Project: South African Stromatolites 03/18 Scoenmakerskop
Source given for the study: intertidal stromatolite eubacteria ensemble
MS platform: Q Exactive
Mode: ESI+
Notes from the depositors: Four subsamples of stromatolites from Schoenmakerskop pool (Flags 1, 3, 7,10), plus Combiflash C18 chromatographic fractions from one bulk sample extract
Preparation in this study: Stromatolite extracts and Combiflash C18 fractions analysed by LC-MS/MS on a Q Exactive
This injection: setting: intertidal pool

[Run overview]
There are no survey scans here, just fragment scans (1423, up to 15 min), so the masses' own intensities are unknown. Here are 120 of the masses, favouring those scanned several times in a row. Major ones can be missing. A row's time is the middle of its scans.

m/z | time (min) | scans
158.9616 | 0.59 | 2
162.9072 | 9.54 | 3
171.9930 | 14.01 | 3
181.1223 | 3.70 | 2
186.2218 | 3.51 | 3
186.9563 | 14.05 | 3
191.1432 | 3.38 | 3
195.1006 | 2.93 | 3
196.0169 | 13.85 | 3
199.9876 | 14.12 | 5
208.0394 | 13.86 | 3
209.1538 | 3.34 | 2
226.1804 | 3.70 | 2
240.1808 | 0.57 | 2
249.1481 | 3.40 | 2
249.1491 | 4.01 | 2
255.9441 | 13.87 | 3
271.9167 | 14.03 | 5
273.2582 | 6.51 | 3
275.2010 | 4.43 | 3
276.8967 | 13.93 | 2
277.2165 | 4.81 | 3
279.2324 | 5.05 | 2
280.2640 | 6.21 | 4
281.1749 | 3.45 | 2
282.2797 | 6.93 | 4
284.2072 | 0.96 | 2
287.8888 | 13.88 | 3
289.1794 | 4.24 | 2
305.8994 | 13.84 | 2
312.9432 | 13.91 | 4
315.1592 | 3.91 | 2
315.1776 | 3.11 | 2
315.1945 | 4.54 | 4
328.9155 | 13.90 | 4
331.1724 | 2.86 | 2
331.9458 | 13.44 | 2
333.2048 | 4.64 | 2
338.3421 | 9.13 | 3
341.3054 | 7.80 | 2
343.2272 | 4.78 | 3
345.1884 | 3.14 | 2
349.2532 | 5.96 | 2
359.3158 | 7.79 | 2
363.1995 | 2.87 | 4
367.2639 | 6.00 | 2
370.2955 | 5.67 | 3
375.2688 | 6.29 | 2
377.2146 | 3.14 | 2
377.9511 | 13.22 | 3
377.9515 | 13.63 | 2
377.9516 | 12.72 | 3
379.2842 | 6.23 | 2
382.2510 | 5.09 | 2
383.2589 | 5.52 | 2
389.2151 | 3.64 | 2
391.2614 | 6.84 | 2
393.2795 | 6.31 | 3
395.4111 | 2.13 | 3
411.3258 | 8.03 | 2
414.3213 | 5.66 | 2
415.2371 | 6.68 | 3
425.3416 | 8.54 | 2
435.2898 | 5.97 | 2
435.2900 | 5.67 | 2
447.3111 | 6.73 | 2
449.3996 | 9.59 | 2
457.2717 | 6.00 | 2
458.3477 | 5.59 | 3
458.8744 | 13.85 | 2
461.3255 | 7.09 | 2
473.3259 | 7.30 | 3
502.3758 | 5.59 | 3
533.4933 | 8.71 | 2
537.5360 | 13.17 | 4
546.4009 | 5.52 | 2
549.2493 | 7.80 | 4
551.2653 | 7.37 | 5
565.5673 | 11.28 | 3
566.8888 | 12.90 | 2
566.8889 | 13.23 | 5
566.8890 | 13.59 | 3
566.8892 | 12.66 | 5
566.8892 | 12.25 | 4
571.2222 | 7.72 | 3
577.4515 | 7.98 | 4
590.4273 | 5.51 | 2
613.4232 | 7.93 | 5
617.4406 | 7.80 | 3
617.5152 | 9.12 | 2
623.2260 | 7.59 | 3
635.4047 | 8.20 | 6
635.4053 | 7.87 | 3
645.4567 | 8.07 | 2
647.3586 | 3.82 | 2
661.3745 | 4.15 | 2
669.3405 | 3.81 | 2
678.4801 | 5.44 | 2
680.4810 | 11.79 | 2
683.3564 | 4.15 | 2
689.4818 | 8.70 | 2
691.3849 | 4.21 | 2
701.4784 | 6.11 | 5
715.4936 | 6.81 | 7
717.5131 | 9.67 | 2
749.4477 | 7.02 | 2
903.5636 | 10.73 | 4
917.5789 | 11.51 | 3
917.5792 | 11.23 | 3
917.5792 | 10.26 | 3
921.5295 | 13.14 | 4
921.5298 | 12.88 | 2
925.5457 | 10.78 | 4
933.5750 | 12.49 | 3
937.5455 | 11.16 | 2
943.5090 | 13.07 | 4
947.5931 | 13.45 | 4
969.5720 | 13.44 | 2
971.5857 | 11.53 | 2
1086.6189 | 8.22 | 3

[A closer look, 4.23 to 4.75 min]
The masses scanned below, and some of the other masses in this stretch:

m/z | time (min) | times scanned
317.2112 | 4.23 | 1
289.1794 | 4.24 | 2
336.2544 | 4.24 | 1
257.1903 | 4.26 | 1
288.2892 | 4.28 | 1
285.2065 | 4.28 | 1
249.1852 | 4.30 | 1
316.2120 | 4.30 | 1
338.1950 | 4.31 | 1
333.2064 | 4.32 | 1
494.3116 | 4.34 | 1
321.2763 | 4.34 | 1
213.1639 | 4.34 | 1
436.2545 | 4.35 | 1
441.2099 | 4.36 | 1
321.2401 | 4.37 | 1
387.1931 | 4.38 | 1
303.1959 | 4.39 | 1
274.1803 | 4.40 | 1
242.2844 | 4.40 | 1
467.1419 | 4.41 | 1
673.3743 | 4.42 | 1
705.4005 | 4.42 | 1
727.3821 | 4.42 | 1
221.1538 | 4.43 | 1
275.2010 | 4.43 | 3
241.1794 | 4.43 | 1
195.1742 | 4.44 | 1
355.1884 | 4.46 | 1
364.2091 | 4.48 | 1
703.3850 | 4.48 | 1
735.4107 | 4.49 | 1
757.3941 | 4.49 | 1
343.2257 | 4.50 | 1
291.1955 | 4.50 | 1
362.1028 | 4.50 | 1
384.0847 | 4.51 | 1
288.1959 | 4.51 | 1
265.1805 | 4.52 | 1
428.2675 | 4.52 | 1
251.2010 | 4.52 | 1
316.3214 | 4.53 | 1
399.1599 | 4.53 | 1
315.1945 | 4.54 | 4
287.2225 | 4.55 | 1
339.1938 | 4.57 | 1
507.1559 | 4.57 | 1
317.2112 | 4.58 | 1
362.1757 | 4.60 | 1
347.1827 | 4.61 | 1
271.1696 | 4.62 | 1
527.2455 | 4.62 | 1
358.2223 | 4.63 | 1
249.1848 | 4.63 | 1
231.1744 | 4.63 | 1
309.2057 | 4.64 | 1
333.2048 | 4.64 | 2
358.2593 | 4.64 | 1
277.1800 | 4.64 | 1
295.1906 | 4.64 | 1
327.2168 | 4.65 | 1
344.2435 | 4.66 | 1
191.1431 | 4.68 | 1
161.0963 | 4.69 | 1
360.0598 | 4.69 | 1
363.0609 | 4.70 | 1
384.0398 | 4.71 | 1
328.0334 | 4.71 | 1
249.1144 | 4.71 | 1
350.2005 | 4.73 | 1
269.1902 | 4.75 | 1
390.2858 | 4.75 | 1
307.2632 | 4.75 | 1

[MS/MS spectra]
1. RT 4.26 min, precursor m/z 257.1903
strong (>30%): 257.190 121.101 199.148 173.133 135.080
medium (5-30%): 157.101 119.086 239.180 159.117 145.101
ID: Ion formula C18H25O+; adduct and structure open.
Peak formulas, by exact mass: m/z 257.190 C18H25O+ (precursor); m/z 239.180 C18H23+ loss of H2O; m/z 199.148 C15H19+ loss of C3H6O; m/z 173.133 C13H17+ loss of C5H8O; m/z 159.117 C12H15+ loss of C6H10O; m/z 157.101 C12H13+; m/z 145.101 C11H13+; m/z 135.080 C9H11O+; m/z 121.101 C9H13+; m/z 119.086 C9H11+

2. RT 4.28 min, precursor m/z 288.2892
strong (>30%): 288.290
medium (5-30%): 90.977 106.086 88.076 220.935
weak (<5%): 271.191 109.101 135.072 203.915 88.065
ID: Best ion formula, uncertain: C17H38NO2+.

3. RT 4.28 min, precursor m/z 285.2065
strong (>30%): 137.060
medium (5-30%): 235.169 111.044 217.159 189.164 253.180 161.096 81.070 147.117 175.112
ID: Ion C16H29O4+, likely [M+H]+ of C16H28O4; structure open.
Peak formulas, by exact mass: m/z 253.180 C15H25O3+ loss of CH4O; m/z 235.169 C15H23O2+; m/z 217.159 C15H21O+; m/z 189.164 C14H21+; m/z 147.117 C11H15+; m/z 137.060 C8H9O2+; m/z 111.044 C6H7O2+; m/z 81.070 C6H9+

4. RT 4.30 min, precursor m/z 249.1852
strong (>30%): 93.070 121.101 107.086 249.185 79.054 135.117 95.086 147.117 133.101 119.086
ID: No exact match. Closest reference: FA 18:3;O ([M+H-H2O]+ 277.2162), shifted by -28.0313 (-C2H4). (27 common, 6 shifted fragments) That gives C16H25O2+. The formula is firmer than the structure.
Peak formulas, by exact mass: m/z 249.185 C16H25O2+ (precursor); m/z 147.117 C11H15+; m/z 135.117 C10H15+; m/z 133.101 C10H13+; m/z 121.101 C9H13+; m/z 119.086 C9H11+; m/z 107.086 C8H11+; m/z 95.086 C7H11+; m/z 93.070 C7H9+; m/z 79.054 C6H7+

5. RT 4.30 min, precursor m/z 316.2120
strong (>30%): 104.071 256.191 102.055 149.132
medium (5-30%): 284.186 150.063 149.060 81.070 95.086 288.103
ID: Ion C16H30NO5+, likely [M+H]+ of C16H29NO5; structure open.
Peak formulas, by exact mass: m/z 284.186 C15H26NO4+ loss of CH4O; m/z 256.191 C14H26NO3+ loss of C2H4O2; m/z 149.132 C11H17+; m/z 149.060 C9H9O2+; m/z 104.071 C4H10NO2+; m/z 102.055 C4H8NO2+; m/z 95.086 C7H11+; m/z 81.070 C6H9+

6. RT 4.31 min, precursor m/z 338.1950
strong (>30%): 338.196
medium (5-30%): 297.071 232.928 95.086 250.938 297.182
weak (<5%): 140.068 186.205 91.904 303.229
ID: Elutes with scan 5, and together they fit one molecule, C16H29NO5, as [M+H]+ there and [M+Na]+ here. So this ion is probably C16H29NNaO5+.

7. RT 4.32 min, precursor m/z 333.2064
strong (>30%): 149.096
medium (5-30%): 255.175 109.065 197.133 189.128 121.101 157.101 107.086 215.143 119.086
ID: Ion formula C20H29O4+; adduct and structure open.
Peak formulas, by exact mass: m/z 255.175 C18H23O+ loss of C2H6O3; m/z 215.143 C15H19O+; m/z 197.133 C15H17+; m/z 189.128 C13H17O+; m/z 157.101 C12H13+; m/z 149.096 C10H13O+; m/z 121.101 C9H13+; m/z 119.086 C9H11+; m/z 109.065 C7H9O+; m/z 107.086 C8H11+

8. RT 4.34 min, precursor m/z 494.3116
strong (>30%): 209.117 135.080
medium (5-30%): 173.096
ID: Ion formula C27H44NO7+; adduct and structure open. Class: Benzene and substituted derivatives.
Peak formulas, by exact mass: m/z 209.117 C12H17O3+; m/z 173.096 C12H13O+; m/z 135.080 C9H11O+

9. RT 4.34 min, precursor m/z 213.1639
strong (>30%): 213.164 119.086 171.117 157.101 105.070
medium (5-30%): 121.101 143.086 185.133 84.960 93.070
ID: Ion formula C16H21+; adduct and structure open.
Peak formulas, by exact mass: m/z 213.164 C16H21+ (precursor); m/z 185.133 C14H17+ loss of C2H4; m/z 171.117 C13H15+ loss of C3H6; m/z 157.101 C12H13+ loss of C4H8; m/z 143.086 C11H11+ loss of C5H10; m/z 121.101 C9H13+ loss of C7H8; m/z 119.086 C9H11+ loss of C7H10; m/z 105.070 C8H9+; m/z 93.070 C7H9+

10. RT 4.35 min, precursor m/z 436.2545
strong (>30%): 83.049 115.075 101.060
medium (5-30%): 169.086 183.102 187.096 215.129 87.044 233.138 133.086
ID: Ion C20H38NO9+, likely [M+NH4]+ of C20H34O9; structure open.
Peak formulas, by exact mass: m/z 233.138 C11H21O5+; m/z 215.129 C11H19O4+; m/z 187.096 C9H15O4+; m/z 183.102 C10H15O3+; m/z 169.086 C9H13O3+; m/z 133.086 C6H13O3+; m/z 115.075 C6H11O2+; m/z 101.060 C5H9O2+; m/z 87.044 C4H7O2+; m/z 83.049 C5H7O+

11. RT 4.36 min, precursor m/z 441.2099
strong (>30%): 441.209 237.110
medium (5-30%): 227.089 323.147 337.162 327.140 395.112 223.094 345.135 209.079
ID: Comes out with scan 10, and the two masses fit one molecule, C20H34O9, as [M+NH4]+ there and [M+Na]+ here. That would make the ion C20H34NaO9+.
Peak formulas, by exact mass: m/z 441.209 C20H34NaO9+ (precursor); m/z 337.162 C16H26NaO6+; m/z 323.147 C15H24NaO6+; m/z 237.110 C11H18NaO4+; m/z 227.089 C9H16NaO5+; m/z 223.094 C10H16NaO4+; m/z 209.079 C9H14NaO4+

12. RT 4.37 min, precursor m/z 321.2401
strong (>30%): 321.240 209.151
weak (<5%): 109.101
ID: Ion C18H34NaO3+, likely [M+Na]+ of C18H34O3; structure open.
Peak formulas, by exact mass: m/z 321.240 C18H34NaO3+ (precursor); m/z 209.151 C11H22NaO2+; m/z 109.101 C8H13+

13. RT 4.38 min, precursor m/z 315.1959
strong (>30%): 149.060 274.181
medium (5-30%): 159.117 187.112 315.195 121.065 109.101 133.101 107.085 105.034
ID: Ion formula C20H27O3+; adduct and structure open.
Peak formulas, by exact mass: m/z 315.195 C20H27O3+ (precursor); m/z 187.112 C13H15O+; m/z 159.117 C12H15+; m/z 149.060 C9H9O2+; m/z 133.101 C10H13+; m/z 121.065 C8H9O+; m/z 109.101 C8H13+; m/z 107.085 C8H11+; m/z 105.034 C7H5O+

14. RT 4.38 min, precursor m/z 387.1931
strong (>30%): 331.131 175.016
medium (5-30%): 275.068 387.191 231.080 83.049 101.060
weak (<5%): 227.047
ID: Best ion formula, uncertain: C21H27N2O5+. This scan alone may not settle the call.
Peak formulas, by exact mass: m/z 387.191 C21H27N2O5+ (precursor); m/z 331.131 C17H19N2O5+ loss of C4H8; m/z 101.060 C5H9O2+; m/z 83.049 C5H7O+

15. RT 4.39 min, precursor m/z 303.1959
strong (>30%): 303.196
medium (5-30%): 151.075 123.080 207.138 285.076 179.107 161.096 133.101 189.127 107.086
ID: Ion formula C19H27O3+; adduct and structure open.
Peak formulas, by exact mass: m/z 303.196 C19H27O3+ (precursor); m/z 207.138 C13H19O2+ loss of C6H8O; m/z 189.127 C13H17O+; m/z 179.107 C11H15O2+; m/z 161.096 C11H13O+; m/z 151.075 C9H11O2+; m/z 133.101 C10H13+; m/z 123.080 C8H11O+; m/z 107.086 C8H11+

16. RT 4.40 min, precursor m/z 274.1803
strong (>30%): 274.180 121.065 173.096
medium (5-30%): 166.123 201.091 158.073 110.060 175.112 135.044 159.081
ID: Ion C17H24NO2+, likely [M+H]+ of C17H23NO2; structure open. Class: Phenol ethers.
Peak formulas, by exact mass: m/z 274.180 C17H24NO2+ (precursor); m/z 201.091 C13H13O2+ loss of C4H11N; m/z 175.112 C12H15O+ loss of C5H9NO; m/z 173.096 C12H13O+; m/z 166.123 C10H16NO+; m/z 159.081 C11H11O+; m/z 158.073 C11H10O+•; m/z 135.044 C8H7O2+; m/z 121.065 C8H9O+; m/z 110.060 C6H8NO+
Candidates for C17H23NO2 [M+H]+, with the chance of each: 6-(4-methoxyphenyl)-N-(2-methylpropyl)hexa-2,4-dienamide, COc1ccc(CC=CC=CC(=O)NCC(C)C)cc1: 0.43; other: 0.57

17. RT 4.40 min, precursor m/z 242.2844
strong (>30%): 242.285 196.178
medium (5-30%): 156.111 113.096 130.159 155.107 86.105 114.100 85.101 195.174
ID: Best ion formula, uncertain: C16H36N+.

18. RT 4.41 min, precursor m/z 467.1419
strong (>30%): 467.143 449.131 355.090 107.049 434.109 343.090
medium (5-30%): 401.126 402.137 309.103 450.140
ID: Mass differences fit H2O to 449.131. Small ions: 107.049 C7H7O+.

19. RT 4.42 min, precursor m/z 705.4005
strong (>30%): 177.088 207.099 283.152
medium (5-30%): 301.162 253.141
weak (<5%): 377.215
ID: Tentative formulas, best first: C40H58NaO9+ 0.09.

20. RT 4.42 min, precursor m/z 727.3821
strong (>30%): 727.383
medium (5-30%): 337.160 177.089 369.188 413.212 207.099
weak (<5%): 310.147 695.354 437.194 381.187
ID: Best ion formula, uncertain: C27H52N12NaO10+.
Peak formulas, by exact mass: m/z 727.383 C27H52N12NaO10+ (precursor); m/z 310.147 C8H20N7O6+
Candidates for C27H52N12O10 [M+Na]+, with the chance of each: COCN(COC)c1nc(N(COC)COC)nc(N(COC)CN(COC)c2nc(N(COC)COC)nc(N(COC)COC)n2)n1: 0.46; other: 0.54

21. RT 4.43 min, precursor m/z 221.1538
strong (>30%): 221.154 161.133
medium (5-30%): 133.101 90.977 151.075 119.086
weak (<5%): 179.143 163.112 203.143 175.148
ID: Ion formula C14H21O2+; adduct and structure open.
Peak formulas, by exact mass: m/z 221.154 C14H21O2+ (precursor); m/z 203.143 C14H19O+ loss of H2O; m/z 179.143 C12H19O+ loss of C2H2O; m/z 175.148 C13H19+ loss of CH2O2; m/z 163.112 C11H15O+ loss of C3H6O; m/z 161.133 C12H17+ loss of C2H4O2; m/z 151.075 C9H11O2+ loss of C5H10; m/z 133.101 C10H13+ loss of C4H8O2; m/z 119.086 C9H11+

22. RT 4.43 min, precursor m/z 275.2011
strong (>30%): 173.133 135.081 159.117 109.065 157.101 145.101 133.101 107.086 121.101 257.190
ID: Ion formula C18H27O2+; adduct and structure open.
Peak formulas, by exact mass: m/z 257.190 C18H25O+ loss of H2O; m/z 173.133 C13H17+; m/z 159.117 C12H15+; m/z 157.101 C12H13+; m/z 145.101 C11H13+; m/z 135.081 C9H11O+; m/z 133.101 C10H13+; m/z 121.101 C9H13+; m/z 109.065 C7H9O+; m/z 107.086 C8H11+

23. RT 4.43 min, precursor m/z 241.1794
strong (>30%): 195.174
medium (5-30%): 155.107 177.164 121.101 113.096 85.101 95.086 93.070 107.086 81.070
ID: Ion C14H25O3+, likely [M+H]+ of C14H24O3; structure open.
Peak formulas, by exact mass: m/z 195.174 C13H23O+ loss of CH2O2; m/z 177.164 C13H21+ loss of CH2O2 + H2O; m/z 155.107 C9H15O2+ loss of C5H10O; m/z 121.101 C9H13+; m/z 113.096 C7H13O+; m/z 107.086 C8H11+; m/z 95.086 C7H11+; m/z 93.070 C7H9+; m/z 85.101 C6H13+; m/z 81.070 C6H9+

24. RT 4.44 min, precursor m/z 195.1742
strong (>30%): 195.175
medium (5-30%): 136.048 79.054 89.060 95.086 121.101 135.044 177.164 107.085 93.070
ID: Best ion formula, uncertain: C13H23O+.
Peak formulas, by exact mass: m/z 195.175 C13H23O+ (precursor); m/z 177.164 C13H21+ loss of H2O; m/z 121.101 C9H13+ loss of C4H10O; m/z 107.085 C8H11+ loss of C5H12O; m/z 95.086 C7H11+; m/z 93.070 C7H9+; m/z 79.054 C6H7+
Candidates for C13H22O [M+H]+, with the chance of each: CCCCCCC(=O)C1CC=CCC1 (in silico): 0.11; other: 0.89

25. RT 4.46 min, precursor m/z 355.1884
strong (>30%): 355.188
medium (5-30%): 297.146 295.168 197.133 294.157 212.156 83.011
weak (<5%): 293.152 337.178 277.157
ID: Ion C20H28NaO4+, likely [M+Na]+ of C20H28O4; structure open.
Peak formulas, by exact mass: m/z 355.188 C20H28NaO4+ (precursor); m/z 337.178 C20H26NaO3+ loss of H2O; m/z 297.146 C17H22NaO3+ loss of C3H6O; m/z 295.168 C18H24NaO2+ loss of C2H4O2; m/z 293.152 C18H22NaO2+ loss of C2H6O2; m/z 277.157 C18H22NaO+ loss of C2H6O3; m/z 212.156 C16H20+•; m/z 197.133 C15H17+; m/z 83.011 C2H4NaO2+

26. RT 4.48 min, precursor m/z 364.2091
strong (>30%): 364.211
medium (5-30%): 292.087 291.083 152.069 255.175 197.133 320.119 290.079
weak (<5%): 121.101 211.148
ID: Ion formula C18H31NNaO5+; adduct and structure open. Another ion of the same compound would help confirm this.

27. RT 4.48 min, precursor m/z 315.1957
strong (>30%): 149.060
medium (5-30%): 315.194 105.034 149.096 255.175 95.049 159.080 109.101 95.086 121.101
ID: Ion formula C20H27O3+; adduct and structure open.
Peak formulas, by exact mass: m/z 315.194 C20H27O3+ (precursor); m/z 255.175 C18H23O+ loss of C2H4O2; m/z 159.080 C11H11O+; m/z 149.096 C10H13O+; m/z 149.060 C9H9O2+; m/z 121.101 C9H13+; m/z 109.101 C8H13+; m/z 105.034 C7H5O+; m/z 95.086 C7H11+; m/z 95.049 C6H7O+

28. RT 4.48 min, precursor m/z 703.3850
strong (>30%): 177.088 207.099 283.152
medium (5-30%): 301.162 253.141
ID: Tentative formulas, best first: C40H56NaO9+ 0.10.

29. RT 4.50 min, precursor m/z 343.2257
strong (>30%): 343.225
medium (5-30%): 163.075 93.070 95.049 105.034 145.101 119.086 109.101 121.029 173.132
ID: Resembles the [M+Na]+ spectrum of FA 20:3 (m/z 329.2451); the precursor differs by +O -H2. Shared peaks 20, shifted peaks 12. So [M+Na]+ of C20H32O3. The scaffold is a hypothesis.
Peak formulas, by exact mass: m/z 343.225 C20H32NaO3+ (precursor); m/z 173.132 C13H17+; m/z 163.075 C10H11O2+; m/z 145.101 C11H13+; m/z 119.086 C9H11+; m/z 109.101 C8H13+; m/z 105.034 C7H5O+; m/z 95.049 C6H7O+; m/z 93.070 C7H9+

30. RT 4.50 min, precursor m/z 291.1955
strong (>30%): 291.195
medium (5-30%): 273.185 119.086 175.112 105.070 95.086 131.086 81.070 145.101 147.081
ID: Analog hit: Prostaglandin A1 | CCCCCC(O)C=CC1C=CC(=O)C1CCCCCCC(=O)O | [M+H-H2O]+ | delta -28.0313 | -C2H4. 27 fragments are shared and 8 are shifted. Ion formula C18H27O3+. The link is tentative.
Peak formulas, by exact mass: m/z 291.195 C18H27O3+ (precursor); m/z 273.185 C18H25O2+ loss of H2O; m/z 175.112 C12H15O+; m/z 147.081 C10H11O+; m/z 145.101 C11H13+; m/z 131.086 C10H11+; m/z 119.086 C9H11+; m/z 105.070 C8H9+; m/z 95.086 C7H11+; m/z 81.070 C6H9+

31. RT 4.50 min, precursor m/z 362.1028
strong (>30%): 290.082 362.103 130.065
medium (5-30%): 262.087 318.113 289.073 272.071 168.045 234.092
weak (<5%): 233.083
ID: Best ion formula, uncertain: C21H16NO5+.
Peak formulas, by exact mass: m/z 362.103 C21H16NO5+ (precursor); m/z 318.113 C20H16NO3+ loss of CO2; m/z 290.082 C18H12NO3+ loss of C3H4O2; m/z 289.073 C18H11NO3+•; m/z 272.071 C18H10NO2+ loss of C3H6O3; m/z 262.087 C17H12NO2+; m/z 234.092 C16H12NO+; m/z 168.045 C11H6NO+; m/z 130.065 C9H8N+

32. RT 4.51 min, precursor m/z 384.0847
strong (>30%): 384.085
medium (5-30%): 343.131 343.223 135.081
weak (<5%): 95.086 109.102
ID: Best ion formula, uncertain: C21H15NNaO5+. Another ion of the same compound would help confirm this.

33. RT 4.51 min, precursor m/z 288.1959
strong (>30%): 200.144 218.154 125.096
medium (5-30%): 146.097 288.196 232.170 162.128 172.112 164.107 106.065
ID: Ion formula C18H26NO2+; adduct and structure open.
Peak formulas, by exact mass: m/z 288.196 C18H26NO2+ (precursor); m/z 232.170 C15H22NO+ loss of C3H4O; m/z 218.154 C14H20NO+ loss of C4H6O; m/z 200.144 C14H18N+ loss of C4H8O2; m/z 172.112 C12H14N+; m/z 164.107 C10H14NO+; m/z 162.128 C11H16N+; m/z 146.097 C10H12N+; m/z 125.096 C8H13O+; m/z 106.065 C7H8N+

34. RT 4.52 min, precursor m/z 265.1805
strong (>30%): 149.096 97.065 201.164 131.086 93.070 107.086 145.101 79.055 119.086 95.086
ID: A weak lead: FA 16:4;O, C16H24O3, [M+H]+.
Peak formulas, by exact mass: m/z 201.164 C15H21+ loss of CH2O2 + H2O; m/z 149.096 C10H13O+; m/z 145.101 C11H13+; m/z 131.086 C10H11+; m/z 119.086 C9H11+; m/z 107.086 C8H11+; m/z 97.065 C6H9O+; m/z 95.086 C7H11+; m/z 93.070 C7H9+; m/z 79.055 C6H7+

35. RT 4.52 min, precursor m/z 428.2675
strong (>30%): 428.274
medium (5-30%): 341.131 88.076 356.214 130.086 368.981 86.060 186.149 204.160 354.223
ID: Small ions: 130.086 C6H12NO2+, 88.076 C4H10NO+, 86.060 C4H8NO+.

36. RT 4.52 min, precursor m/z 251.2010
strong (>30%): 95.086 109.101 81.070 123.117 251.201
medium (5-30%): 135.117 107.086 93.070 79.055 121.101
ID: Ion formula C16H27O2+; adduct and structure open.
Peak formulas, by exact mass: m/z 251.201 C16H27O2+ (precursor); m/z 135.117 C10H15+; m/z 123.117 C9H15+; m/z 121.101 C9H13+; m/z 109.101 C8H13+; m/z 107.086 C8H11+; m/z 95.086 C7H11+; m/z 93.070 C7H9+; m/z 81.070 C6H9+; m/z 79.055 C6H7+

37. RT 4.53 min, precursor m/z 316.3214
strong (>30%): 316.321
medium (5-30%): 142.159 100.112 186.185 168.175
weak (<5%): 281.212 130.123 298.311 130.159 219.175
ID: Ion C19H42NO2+, likely [M+H]+ of C19H41NO2; structure open.
Peak formulas, by exact mass: m/z 316.321 C19H42NO2+ (precursor); m/z 298.311 C19H40NO+ loss of H2O; m/z 186.185 C11H24NO+; m/z 168.175 C11H22N+; m/z 142.159 C9H20N+; m/z 130.159 C8H20N+; m/z 130.123 C7H16NO+; m/z 100.112 C6H14N+
Candidates for C19H41NO2 [M+H]+, with the chance of each: 1-(dibutylamino)-3-octoxypropan-2-ol, CCCCCCCCOCC(O)CN(CCCC)CCCC: 0.41; other: 0.59

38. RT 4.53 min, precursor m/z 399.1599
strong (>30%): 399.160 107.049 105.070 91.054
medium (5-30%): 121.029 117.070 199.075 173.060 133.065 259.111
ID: Ion C26H23O4+, likely [M+H]+ of C26H22O4; structure open.
Peak formulas, by exact mass: m/z 399.160 C26H23O4+ (precursor); m/z 259.111 C19H15O+; m/z 199.075 C13H11O2+; m/z 173.060 C11H9O2+; m/z 133.065 C9H9O+; m/z 121.029 C7H5O2+; m/z 117.070 C9H9+; m/z 107.049 C7H7O+; m/z 105.070 C8H9+; m/z 91.054 C7H7+

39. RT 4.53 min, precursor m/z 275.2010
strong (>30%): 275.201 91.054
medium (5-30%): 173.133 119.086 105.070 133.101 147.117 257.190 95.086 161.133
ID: Ion formula C18H27O2+; adduct and structure open. Class: Fatty Acyls.
Peak formulas, by exact mass: m/z 275.201 C18H27O2+ (precursor); m/z 257.190 C18H25O+ loss of H2O; m/z 173.133 C13H17+; m/z 161.133 C12H17+; m/z 147.117 C11H15+; m/z 133.101 C10H13+; m/z 119.086 C9H11+; m/z 105.070 C8H9+; m/z 95.086 C7H11+; m/z 91.054 C7H7+

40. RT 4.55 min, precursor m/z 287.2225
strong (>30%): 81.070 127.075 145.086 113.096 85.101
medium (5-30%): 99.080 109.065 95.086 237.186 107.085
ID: Tentative formulas, best first: C16H31O4+ 0.85. Top candidate: [M+H]+ of C16H30O4. Assuming C16H31O4+: assigned product ions: 237.186 C15H25O2+, 145.086 C7H13O3+, 127.075 C7H11O2+, 113.096 C7H13O+, 109.065 C7H9O+, 107.085 C8H11+, 99.080 C6H11O+, 95.086 C7H11+, 85.101 C6H13+, 81.070 C6H9+.

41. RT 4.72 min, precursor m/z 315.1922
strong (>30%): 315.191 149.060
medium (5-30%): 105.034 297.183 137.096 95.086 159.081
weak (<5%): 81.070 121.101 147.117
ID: Likely calcium adduct ion: CaC15H33NOS+.

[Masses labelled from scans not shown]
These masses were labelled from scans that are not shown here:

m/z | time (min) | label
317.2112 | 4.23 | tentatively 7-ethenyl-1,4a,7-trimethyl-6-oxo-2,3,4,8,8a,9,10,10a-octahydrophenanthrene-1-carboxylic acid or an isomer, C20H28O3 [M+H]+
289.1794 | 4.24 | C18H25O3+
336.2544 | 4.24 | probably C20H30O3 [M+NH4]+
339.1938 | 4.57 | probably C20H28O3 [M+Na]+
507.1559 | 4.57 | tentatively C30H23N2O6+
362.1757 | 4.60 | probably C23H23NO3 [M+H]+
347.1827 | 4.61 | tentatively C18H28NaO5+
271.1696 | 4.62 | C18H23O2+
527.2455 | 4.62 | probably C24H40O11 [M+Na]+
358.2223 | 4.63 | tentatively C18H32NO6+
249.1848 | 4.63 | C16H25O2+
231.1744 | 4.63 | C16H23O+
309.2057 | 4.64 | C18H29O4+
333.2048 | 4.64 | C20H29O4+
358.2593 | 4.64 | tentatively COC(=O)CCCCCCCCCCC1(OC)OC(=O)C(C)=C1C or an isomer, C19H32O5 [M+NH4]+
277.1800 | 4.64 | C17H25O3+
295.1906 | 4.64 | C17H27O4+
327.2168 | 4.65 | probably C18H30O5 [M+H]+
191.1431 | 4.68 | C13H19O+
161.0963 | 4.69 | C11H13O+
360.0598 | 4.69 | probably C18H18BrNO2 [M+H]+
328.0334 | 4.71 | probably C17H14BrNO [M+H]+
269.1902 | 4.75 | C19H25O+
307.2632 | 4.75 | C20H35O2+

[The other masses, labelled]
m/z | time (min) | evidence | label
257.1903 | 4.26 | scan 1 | C18H25O+
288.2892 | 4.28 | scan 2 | tentatively C17H38NO2+
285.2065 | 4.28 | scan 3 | probably C16H28O4 [M+H]+
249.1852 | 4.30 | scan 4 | C16H25O2+
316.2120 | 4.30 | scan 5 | probably C16H29NO5 [M+H]+
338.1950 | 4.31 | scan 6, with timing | probably [M+Na]+ of the molecule that gives 316.2120 (C16H29NO5)
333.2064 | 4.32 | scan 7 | C20H29O4+
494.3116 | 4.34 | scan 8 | C27H44NO7+
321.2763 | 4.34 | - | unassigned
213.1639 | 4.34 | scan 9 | C16H21+
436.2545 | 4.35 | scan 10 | probably C20H34O9 [M+NH4]+
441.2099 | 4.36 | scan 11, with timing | probably [M+Na]+ of the molecule that gives 436.2545 (C20H34O9)
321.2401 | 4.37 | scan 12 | probably C18H34O3 [M+Na]+
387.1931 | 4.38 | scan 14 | tentatively C21H27N2O5+
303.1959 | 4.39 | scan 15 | C19H27O3+
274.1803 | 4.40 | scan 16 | probably C17H23NO2 [M+H]+
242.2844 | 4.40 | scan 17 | tentatively C16H36N+
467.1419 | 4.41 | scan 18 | unassigned
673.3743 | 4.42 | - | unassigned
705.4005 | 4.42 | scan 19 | unassigned
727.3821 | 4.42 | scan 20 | tentatively C27H52N12NaO10+
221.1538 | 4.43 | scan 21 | C14H21O2+
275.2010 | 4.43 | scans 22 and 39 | C18H27O2+
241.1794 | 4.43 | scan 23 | probably C14H24O3 [M+H]+
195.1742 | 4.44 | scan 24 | tentatively C13H23O+
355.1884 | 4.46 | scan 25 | probably C20H28O4 [M+Na]+
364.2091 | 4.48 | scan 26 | probably C18H31NNaO5+
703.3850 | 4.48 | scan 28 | unassigned
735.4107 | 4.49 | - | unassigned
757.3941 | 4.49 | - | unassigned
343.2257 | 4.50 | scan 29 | probably C20H32O3 [M+Na]+
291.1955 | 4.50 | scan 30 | C18H27O3+
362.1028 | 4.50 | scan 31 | tentatively C21H16NO5+
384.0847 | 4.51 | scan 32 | tentatively C21H15NNaO5+
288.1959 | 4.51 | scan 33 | C18H26NO2+
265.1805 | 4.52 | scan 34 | tentatively FA 16:4;O, C16H24O3 [M+H]+
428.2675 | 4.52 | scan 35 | unassigned
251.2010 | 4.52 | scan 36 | C16H27O2+
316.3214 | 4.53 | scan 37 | probably C19H41NO2 [M+H]+
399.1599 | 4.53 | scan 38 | probably C26H22O4 [M+H]+
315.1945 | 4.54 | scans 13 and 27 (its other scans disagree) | C20H27O3+
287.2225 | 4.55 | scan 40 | unassigned
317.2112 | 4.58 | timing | probably [M+H]+ of the molecule that gives 339.1938 (C20H28O3)
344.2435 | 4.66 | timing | probably [M+NH4]+ of the molecule that gives 327.2168 (C18H30O5)
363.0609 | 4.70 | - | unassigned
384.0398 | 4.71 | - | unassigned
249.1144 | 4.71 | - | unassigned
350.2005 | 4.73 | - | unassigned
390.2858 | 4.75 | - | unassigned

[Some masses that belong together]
- At 4.30 min, 2 masses probably come from one molecule, C16H29NO5: 316.2120 [M+H]+ and 338.1950 [M+Na]+.
- At 4.35 min, 2 masses probably come from one molecule, C20H34O9: 436.2545 [M+NH4]+ and 441.2099 [M+Na]+.
- At 4.57 min, 2 masses probably come from one molecule, C20H28O3: 339.1938 [M+Na]+ and 317.2112 [M+H]+.
- At 4.65 min, 2 masses probably come from one molecule, C18H30O5: 327.2168 [M+H]+ and 344.2435 [M+NH4]+.